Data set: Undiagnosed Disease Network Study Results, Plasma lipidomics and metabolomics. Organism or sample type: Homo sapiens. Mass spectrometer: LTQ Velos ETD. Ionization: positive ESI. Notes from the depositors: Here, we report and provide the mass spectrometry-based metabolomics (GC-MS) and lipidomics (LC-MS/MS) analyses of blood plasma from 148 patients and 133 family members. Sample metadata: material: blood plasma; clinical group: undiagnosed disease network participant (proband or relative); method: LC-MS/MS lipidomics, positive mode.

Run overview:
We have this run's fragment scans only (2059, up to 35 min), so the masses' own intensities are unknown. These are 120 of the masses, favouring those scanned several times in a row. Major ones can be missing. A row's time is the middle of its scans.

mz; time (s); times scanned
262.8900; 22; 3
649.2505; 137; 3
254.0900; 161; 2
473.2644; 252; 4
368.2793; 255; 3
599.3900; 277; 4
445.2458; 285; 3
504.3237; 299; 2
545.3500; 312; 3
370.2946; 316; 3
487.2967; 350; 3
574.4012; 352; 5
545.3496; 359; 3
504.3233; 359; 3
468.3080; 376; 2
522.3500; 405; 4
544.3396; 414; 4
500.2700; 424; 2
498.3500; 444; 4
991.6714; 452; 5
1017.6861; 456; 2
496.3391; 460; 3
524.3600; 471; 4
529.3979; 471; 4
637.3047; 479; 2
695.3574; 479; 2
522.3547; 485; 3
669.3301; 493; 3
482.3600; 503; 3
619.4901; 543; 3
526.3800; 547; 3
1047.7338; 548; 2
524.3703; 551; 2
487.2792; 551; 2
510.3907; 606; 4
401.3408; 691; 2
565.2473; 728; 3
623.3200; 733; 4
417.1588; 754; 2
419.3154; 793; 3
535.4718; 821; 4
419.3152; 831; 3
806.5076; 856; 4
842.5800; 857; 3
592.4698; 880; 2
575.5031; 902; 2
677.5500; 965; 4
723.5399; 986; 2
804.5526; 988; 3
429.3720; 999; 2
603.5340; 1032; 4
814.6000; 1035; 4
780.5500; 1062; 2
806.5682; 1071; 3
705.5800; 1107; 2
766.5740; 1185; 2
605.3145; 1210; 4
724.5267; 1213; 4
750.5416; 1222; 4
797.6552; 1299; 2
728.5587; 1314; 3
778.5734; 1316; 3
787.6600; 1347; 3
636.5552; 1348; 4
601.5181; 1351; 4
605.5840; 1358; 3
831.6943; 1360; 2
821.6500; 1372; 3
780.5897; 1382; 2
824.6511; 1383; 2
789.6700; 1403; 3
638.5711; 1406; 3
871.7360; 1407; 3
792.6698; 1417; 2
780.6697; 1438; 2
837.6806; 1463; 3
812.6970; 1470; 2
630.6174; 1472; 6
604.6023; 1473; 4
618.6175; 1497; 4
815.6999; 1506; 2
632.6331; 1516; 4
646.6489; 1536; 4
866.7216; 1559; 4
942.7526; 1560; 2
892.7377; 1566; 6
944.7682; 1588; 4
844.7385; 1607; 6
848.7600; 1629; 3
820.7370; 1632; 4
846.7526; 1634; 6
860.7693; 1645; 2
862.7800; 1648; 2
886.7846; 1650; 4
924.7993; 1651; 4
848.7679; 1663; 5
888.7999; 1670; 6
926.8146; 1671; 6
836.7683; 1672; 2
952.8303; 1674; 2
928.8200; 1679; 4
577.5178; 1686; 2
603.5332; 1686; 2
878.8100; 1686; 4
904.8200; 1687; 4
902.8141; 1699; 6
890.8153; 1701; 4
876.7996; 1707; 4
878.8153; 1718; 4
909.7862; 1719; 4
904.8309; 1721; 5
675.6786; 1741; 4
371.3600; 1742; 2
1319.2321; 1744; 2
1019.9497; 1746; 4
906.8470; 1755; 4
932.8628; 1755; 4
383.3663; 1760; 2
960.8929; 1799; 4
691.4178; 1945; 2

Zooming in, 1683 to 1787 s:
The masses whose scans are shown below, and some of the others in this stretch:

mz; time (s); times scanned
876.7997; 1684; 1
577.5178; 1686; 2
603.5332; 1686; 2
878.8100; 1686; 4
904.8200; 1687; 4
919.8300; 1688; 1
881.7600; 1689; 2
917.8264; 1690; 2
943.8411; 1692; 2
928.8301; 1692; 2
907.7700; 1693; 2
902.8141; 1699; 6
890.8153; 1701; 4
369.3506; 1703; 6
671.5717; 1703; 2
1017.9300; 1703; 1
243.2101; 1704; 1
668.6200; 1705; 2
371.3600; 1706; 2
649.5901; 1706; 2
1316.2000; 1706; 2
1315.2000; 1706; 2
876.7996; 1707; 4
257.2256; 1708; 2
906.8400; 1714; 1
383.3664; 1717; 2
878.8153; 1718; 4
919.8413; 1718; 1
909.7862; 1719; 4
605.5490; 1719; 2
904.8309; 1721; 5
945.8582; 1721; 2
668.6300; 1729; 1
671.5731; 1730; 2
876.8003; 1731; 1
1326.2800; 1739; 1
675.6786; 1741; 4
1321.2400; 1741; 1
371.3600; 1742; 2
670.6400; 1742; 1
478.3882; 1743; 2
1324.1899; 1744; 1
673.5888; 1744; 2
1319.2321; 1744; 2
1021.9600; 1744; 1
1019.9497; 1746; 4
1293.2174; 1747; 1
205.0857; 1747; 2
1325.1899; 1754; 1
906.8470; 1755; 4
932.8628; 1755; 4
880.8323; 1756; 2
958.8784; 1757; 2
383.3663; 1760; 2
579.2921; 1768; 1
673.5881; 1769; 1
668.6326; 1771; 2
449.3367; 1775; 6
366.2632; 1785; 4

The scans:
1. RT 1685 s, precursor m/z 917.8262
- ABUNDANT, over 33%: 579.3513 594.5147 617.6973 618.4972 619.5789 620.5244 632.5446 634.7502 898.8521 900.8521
Ion formula probably C57H109N2O6+. This scan alone may not settle the call.

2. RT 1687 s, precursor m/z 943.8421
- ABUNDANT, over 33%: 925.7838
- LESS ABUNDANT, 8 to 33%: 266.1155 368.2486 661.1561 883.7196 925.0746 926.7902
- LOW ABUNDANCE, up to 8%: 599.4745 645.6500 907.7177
Ion formula probably C59H111N2O6+. This ion alone may not settle the call. Some main peaks are unassigned, so the spectrum may be mixed.

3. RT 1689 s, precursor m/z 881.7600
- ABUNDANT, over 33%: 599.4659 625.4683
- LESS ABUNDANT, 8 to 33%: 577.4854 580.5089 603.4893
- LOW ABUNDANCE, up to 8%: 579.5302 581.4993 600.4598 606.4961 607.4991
C55H102NaO6+; most likely C55H102O6 as [M+Na]+. No structure assigned. This scan alone may not settle the call. Estimated probability 0.91.
Annotated peaks:
- 599.4659: C36H64NaO5+
- 577.4854: C36H65O5+

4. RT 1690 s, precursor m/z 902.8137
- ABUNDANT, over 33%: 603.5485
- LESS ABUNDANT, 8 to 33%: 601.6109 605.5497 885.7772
Composition C57H108NO6+; not identified further. This scan alone may not settle the call.

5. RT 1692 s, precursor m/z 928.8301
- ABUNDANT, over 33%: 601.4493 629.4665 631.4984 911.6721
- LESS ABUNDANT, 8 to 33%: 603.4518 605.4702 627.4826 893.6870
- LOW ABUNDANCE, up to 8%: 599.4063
Composition C59H110NO6+; not identified further. This scan alone may not settle the call. Some main peaks are unassigned, so the spectrum may be mixed.

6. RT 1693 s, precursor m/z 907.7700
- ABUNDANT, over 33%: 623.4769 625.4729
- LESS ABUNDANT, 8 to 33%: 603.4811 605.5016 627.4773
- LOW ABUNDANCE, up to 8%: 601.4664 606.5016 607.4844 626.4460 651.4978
Composition C57H104NaO6+; not identified further. This scan alone may not settle the call. Some main peaks are unassigned, so the spectrum may be mixed.

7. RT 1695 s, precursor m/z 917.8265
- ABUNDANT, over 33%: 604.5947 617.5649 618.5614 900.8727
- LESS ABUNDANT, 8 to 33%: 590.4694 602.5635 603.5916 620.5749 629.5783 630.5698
Ion formula probably C57H109N2O6+. This ion alone may not settle the call.

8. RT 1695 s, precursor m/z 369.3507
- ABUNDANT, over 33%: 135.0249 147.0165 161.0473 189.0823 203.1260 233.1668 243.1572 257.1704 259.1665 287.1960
Composition C27H45+; not identified further. This scan alone may not settle the call. Some main peaks are unassigned, so the spectrum may be mixed.

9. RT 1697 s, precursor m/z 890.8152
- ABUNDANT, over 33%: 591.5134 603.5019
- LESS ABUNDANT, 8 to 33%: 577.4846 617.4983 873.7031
Composition C56H108NO6+; not identified further. This scan alone may not settle the call. Some main peaks are unassigned, so the spectrum may be mixed.

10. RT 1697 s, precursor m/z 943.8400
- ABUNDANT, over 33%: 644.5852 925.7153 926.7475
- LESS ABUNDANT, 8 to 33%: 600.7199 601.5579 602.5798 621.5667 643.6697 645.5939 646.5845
Ion formula probably C59H111N2O6+. This ion alone may not settle the call.

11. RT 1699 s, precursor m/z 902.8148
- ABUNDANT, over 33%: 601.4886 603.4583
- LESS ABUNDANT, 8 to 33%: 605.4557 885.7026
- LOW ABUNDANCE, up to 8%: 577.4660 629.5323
Ion formula probably C57H108NO6+. Some main peaks are unassigned, so the spectrum may be mixed.

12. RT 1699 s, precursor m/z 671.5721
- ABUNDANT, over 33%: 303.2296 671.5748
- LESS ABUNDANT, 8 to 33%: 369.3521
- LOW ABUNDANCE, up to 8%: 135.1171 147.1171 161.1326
Tentatively the lipid CE 18:2 (C45H76O2, [M+Na]+). Estimated probability 0.58.
Annotated peaks:
- 671.5748: C45H76NaO2+ (precursor)
- 369.3521: C27H45+
- 303.2296: C18H32NaO2+
- 161.1326: C12H17+
- 147.1171: C11H15+
- 135.1171: C10H15+

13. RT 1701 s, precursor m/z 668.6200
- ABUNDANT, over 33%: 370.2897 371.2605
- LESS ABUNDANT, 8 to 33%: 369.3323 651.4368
Ion formula probably C41H82NO5+. This scan alone may not settle the call. Some main peaks are unassigned, so the spectrum may be mixed.

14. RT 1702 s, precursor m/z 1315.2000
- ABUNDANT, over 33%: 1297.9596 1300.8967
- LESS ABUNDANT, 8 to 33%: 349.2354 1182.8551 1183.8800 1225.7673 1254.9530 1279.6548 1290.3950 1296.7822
Composition C90H156NO4+; not identified further. This ion alone may not settle the call. Some main peaks are unassigned, so the spectrum may be mixed.

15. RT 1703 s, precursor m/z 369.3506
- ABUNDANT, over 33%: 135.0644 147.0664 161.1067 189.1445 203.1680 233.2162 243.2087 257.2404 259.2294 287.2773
Composition C27H45+; not identified further. This scan alone may not settle the call. Some main peaks are unassigned, so the spectrum may be mixed.

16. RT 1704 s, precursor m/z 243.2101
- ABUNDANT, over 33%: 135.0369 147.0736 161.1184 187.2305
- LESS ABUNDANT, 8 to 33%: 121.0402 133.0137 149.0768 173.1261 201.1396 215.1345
Composition C18H27+; not identified further. This scan alone may not settle the call. Some main peaks are unassigned, so the spectrum may be mixed.

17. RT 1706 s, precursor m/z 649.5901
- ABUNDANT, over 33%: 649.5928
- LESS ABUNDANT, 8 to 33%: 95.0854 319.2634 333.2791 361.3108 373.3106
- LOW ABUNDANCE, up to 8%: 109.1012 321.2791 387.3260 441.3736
Appears at about the same time as scan 12, and together they fit one molecule, C45H76O2, as [M+Na]+ there and [M+H]+ here. Tentatively the lipid CE 18:2 (C45H76O2, [M+H]+). Estimated probability 0.51.
Annotated peaks:
- 649.5928: C45H77O2+ (precursor)
- 441.3736: C30H49O2+
- 387.3260: C26H43O2+
- 373.3106: C25H41O2+
- 361.3108: C24H41O2+
- 333.2791: C22H37O2+
- 321.2791: C21H37O2+
- 319.2634: C21H35O2+
- 109.1012: C8H13+
- 95.0854: C7H11+

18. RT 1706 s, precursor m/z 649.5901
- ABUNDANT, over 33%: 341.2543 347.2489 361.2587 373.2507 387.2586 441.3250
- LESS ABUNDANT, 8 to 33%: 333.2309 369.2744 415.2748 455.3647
Comes out with scan 12, and the two masses fit one molecule, C45H76O2, as [M+Na]+ there and [M+H]+ here. So this ion is probably C45H77O2+.

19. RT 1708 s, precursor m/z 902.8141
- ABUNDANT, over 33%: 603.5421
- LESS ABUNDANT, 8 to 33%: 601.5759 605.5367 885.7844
Ion formula probably C57H108NO6+. This scan alone may not settle the call. Estimated probability 0.89.
Annotated peaks:
- 601.5759: C37H77O5+

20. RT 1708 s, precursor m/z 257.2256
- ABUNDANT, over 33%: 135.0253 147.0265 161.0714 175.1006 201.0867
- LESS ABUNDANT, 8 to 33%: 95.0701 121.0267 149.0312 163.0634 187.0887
Composition C19H29+; not identified further. This scan alone may not settle the call. Some main peaks are unassigned, so the spectrum may be mixed.

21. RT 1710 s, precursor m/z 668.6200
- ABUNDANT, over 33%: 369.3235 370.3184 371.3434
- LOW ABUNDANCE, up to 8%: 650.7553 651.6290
Ion formula probably C41H82NO5+. This scan alone may not settle the call. Some main peaks are unassigned, so the spectrum may be mixed.

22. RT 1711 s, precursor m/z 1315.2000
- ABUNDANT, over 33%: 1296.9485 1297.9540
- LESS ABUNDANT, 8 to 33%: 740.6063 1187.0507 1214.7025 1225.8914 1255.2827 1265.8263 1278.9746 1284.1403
Composition C90H156NO4+; not identified further. This ion alone may not settle the call. Some main peaks are unassigned, so the spectrum may be mixed.

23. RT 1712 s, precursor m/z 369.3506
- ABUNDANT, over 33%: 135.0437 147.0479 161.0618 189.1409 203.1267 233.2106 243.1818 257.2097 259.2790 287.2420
Composition C27H45+; not identified further. This scan alone may not settle the call. Some main peaks are unassigned, so the spectrum may be mixed.

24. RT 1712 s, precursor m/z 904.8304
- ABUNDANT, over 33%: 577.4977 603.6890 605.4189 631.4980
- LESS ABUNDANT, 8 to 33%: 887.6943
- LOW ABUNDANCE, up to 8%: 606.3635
Ion formula probably C57H110NO6+. Some main peaks are unassigned, so the spectrum may be mixed.

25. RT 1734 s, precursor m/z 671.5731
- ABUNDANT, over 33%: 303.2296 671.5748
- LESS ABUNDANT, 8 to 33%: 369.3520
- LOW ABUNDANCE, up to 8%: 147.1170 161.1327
Tentatively the lipid CE 18:2 (C45H76O2, [M+Na]+). Estimated probability 0.58.
Annotated peaks:
- 671.5748: C45H76NaO2+ (precursor)
- 369.3520: C27H45+
- 303.2296: C18H32NaO2+
- 161.1327: C12H17+
- 147.1170: C11H15+

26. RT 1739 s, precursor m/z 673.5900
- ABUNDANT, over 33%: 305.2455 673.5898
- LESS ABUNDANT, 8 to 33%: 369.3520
C45H78NaO2+; most likely C45H78O2 as [M+Na]+. No structure assigned. Estimated probability 0.81. Class: Steroids and steroid derivatives.
Annotated peaks:
- 673.5898: C45H78NaO2+ (precursor)
- 369.3520: C27H45+
- 305.2455: C18H34NaO2+

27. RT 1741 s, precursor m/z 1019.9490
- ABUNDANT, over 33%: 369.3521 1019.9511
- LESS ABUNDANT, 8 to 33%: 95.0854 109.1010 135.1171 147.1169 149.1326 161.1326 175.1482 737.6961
C72H123O2+; most likely C72H122O2 as [M+H]+. No structure assigned. This scan alone may not settle the call. Estimated probability 0.71.
Annotated peaks:
- 1019.9511: C72H123O2+ (precursor)
- 737.6961: C54H89+
- 369.3521: C27H45+
- 175.1482: C13H19+
- 161.1326: C12H17+
- 149.1326: C11H17+
- 147.1169: C11H15+
- 135.1171: C10H15+
- 109.1010: C8H13+
- 95.0854: C7H11+
Ranked candidates for C72H122O2 [M+H]+:
- CC(C)CCCC(C)C1CCC2C3CC=C4CC(CCCCCCCCC=CCCCCCCCC(=O)OC5CCC6(C)C(=CCC7C6CCC6(C)C(C(C)CCCC(C)C)CCC76)C5)CCC4(C)C3CCC12C: 25%
- other: 75%

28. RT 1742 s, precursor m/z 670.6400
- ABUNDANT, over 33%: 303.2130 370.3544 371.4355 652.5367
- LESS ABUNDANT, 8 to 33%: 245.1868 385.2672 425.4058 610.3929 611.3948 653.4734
Ion formula probably C45H82NO2+. The selected precursor is its M+2 isotope peak.

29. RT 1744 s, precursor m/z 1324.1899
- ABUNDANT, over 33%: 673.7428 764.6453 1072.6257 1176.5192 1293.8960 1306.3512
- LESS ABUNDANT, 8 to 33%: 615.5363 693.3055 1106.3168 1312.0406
Ion formula probably C90H156NaO4+. This ion alone may not settle the call.

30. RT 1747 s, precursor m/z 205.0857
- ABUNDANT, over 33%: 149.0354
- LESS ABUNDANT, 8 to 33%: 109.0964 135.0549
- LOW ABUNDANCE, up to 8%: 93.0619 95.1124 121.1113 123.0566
Composition C12H13O3+; not identified further. This scan alone may not settle the call. Some main peaks are unassigned, so the spectrum may be mixed.

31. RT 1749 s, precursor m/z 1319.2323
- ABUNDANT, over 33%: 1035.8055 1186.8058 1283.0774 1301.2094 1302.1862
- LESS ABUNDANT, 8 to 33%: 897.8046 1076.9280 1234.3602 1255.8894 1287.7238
Composition C90H160NO4+; not identified further. This ion alone may not settle the call. Some main peaks are unassigned, so the spectrum may be mixed.

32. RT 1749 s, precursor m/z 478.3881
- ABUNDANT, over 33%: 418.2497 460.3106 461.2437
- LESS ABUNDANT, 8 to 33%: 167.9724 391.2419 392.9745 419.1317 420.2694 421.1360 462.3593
Ion formula probably C29H52NO4+. Some main peaks are unassigned, so the spectrum may be mixed.

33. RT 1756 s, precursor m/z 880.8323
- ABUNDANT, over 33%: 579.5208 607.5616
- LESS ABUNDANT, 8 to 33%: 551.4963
Composition C55H110NO6+; not identified further. Estimated probability 1.00.

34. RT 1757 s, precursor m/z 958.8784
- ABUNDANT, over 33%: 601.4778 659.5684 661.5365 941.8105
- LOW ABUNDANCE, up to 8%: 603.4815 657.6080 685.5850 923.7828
Ion formula probably C61H116NO6+. This scan alone may not settle the call. Some main peaks are unassigned, so the spectrum may be mixed.

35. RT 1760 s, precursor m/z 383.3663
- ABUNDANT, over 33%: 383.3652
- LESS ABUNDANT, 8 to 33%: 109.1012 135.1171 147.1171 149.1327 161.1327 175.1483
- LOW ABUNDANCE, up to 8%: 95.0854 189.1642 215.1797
Composition C28H47+; not identified further. Estimated probability 1.00. Class: Steroids and steroid derivatives.
Annotated peaks:
- 383.3652: C28H47+ (precursor)
- 215.1797: C16H23+
- 189.1642: C14H21+
- 175.1483: C13H19+
- 161.1327: C12H17+
- 149.1327: C11H17+
- 147.1171: C11H15+
- 135.1171: C10H15+
- 109.1012: C8H13+
- 95.0854: C7H11+

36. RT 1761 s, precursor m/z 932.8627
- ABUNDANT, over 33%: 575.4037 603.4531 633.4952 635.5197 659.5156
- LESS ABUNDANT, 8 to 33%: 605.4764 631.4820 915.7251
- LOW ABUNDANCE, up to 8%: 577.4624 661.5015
Ion formula probably C59H114NO6+. Some main peaks are unassigned, so the spectrum may be mixed.

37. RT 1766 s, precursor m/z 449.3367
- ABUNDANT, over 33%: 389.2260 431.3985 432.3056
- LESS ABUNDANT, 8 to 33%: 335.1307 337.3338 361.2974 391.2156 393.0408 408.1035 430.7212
Ion formula probably C26H45N2O4+. This scan alone may not settle the call. Some main peaks are unassigned, so the spectrum may be mixed.

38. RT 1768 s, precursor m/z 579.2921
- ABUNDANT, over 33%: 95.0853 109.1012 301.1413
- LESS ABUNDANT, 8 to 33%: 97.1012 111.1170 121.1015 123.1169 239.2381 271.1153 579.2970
C32H44NaO8+; most likely C16H22O4 as [2M+Na]+. No structure assigned. This ion alone may not settle the call. Estimated probability 0.71.
Annotated peaks:
- 579.2970: C32H44NaO8+ (precursor)
- 301.1413: C16H22NaO4+
- 271.1153: C11H20NaO6+
- 239.2381: C16H31O+
- 123.1169: C9H15+
- 121.1015: C9H13+
- 111.1170: C8H15+
- 109.1012: C8H13+
- 97.1012: C7H13+
- 95.0853: C7H11+

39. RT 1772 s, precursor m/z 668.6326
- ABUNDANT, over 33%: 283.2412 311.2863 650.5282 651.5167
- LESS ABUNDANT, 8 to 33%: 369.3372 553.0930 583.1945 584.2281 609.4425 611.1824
Ion formula probably C45H82NO2+. This scan alone may not settle the call. Some main peaks are unassigned, so the spectrum may be mixed.

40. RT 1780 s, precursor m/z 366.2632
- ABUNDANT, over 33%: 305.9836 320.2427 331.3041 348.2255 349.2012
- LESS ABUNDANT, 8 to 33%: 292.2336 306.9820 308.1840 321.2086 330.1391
Ion formula probably C21H36NO4+. This scan alone may not settle the call. Some main peaks are unassigned, so the spectrum may be mixed.

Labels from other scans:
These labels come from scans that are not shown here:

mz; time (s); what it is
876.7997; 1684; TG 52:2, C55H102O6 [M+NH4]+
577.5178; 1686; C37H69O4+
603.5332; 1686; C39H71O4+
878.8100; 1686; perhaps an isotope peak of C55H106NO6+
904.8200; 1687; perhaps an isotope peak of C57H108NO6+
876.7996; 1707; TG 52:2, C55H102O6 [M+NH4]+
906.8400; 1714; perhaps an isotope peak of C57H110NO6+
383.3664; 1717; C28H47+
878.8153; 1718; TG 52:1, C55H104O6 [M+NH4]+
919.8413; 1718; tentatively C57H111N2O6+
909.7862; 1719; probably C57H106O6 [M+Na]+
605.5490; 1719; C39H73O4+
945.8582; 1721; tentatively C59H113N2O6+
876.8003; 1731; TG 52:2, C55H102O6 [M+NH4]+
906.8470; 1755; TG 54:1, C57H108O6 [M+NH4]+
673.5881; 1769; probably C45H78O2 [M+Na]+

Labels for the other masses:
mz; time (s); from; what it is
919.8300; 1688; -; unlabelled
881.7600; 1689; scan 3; probably C55H102O6 [M+Na]+
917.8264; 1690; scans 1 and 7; tentatively C57H109N2O6+
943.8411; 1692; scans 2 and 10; tentatively C59H111N2O6+ (the spectrum may be mixed)
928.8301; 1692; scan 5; probably C59H110NO6+ (the spectrum may be mixed)
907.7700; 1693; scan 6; probably C57H104NaO6+ (the spectrum may be mixed)
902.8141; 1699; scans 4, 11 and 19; probably C57H108NO6+
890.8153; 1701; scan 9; probably C56H108NO6+ (the spectrum may be mixed)
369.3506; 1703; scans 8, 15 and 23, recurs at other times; probably C27H45+ (the spectrum may be mixed) (perhaps background, or a peak's tail)
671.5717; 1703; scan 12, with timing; probably [M+Na]+ of the molecule that gives 649.5901 (tentatively CE 18:2)
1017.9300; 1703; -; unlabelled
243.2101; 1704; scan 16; probably C18H27+ (the spectrum may be mixed)
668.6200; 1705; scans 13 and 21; tentatively C41H82NO5+ (the spectrum may be mixed)
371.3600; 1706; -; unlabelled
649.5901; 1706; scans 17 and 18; tentatively CE 18:2, C45H76O2 [M+H]+
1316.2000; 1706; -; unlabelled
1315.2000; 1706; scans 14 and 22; probably C90H156NO4+ (the spectrum may be mixed)
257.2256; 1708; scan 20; probably C19H29+ (the spectrum may be mixed)
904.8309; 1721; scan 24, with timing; probably [M+NH4]+ of the molecule that gives 909.7862 (C57H106O6)
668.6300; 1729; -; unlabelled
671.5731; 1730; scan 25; tentatively CE 18:2, C45H76O2 [M+Na]+
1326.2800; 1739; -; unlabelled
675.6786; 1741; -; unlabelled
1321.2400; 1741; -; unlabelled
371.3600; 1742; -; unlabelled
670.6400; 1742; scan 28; perhaps an isotope peak of C45H82NO2+
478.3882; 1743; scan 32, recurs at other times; tentatively C29H52NO4+ (the spectrum may be mixed) (perhaps background, or a peak's tail)
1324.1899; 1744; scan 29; tentatively C90H156NaO4+
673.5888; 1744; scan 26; probably C45H78O2 [M+Na]+
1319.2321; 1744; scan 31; probably C90H160NO4+ (the spectrum may be mixed)
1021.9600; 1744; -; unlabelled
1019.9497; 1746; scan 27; probably C72H122O2 [M+H]+
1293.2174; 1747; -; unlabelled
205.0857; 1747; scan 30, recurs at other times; probably C12H13O3+ (the spectrum may be mixed) (perhaps background, or a peak's tail)
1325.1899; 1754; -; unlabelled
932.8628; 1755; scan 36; tentatively C59H114NO6+ (the spectrum may be mixed)
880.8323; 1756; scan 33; C55H110NO6+
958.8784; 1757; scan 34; tentatively C61H116NO6+ (the spectrum may be mixed)
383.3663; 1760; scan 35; C28H47+
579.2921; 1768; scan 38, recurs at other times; probably C16H22O4 [2M+Na]+ (perhaps background, or a peak's tail)
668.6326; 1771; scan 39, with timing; probably [M+NH4]+ of the molecule that gives 673.5881 (C45H78O2)
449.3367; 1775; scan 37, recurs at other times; tentatively C26H45N2O4+ (the spectrum may be mixed) (perhaps background, or a peak's tail)
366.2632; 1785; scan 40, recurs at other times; tentatively C21H36NO4+ (the spectrum may be mixed) (perhaps background, or a peak's tail)

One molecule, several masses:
- At 1706 s, 2 masses probably come from one molecule, tentatively CE 18:2 (C45H76O2): 649.5901 [M+H]+ and 671.5717 [M+Na]+.
- At 1719 s, 2 masses probably come from one molecule, C57H106O6: 909.7862 [M+Na]+ and 904.8309 [M+NH4]+.
- At 1769 s, 2 masses probably come from one molecule, C45H78O2: 673.5881 [M+Na]+ and 668.6326 [M+NH4]+.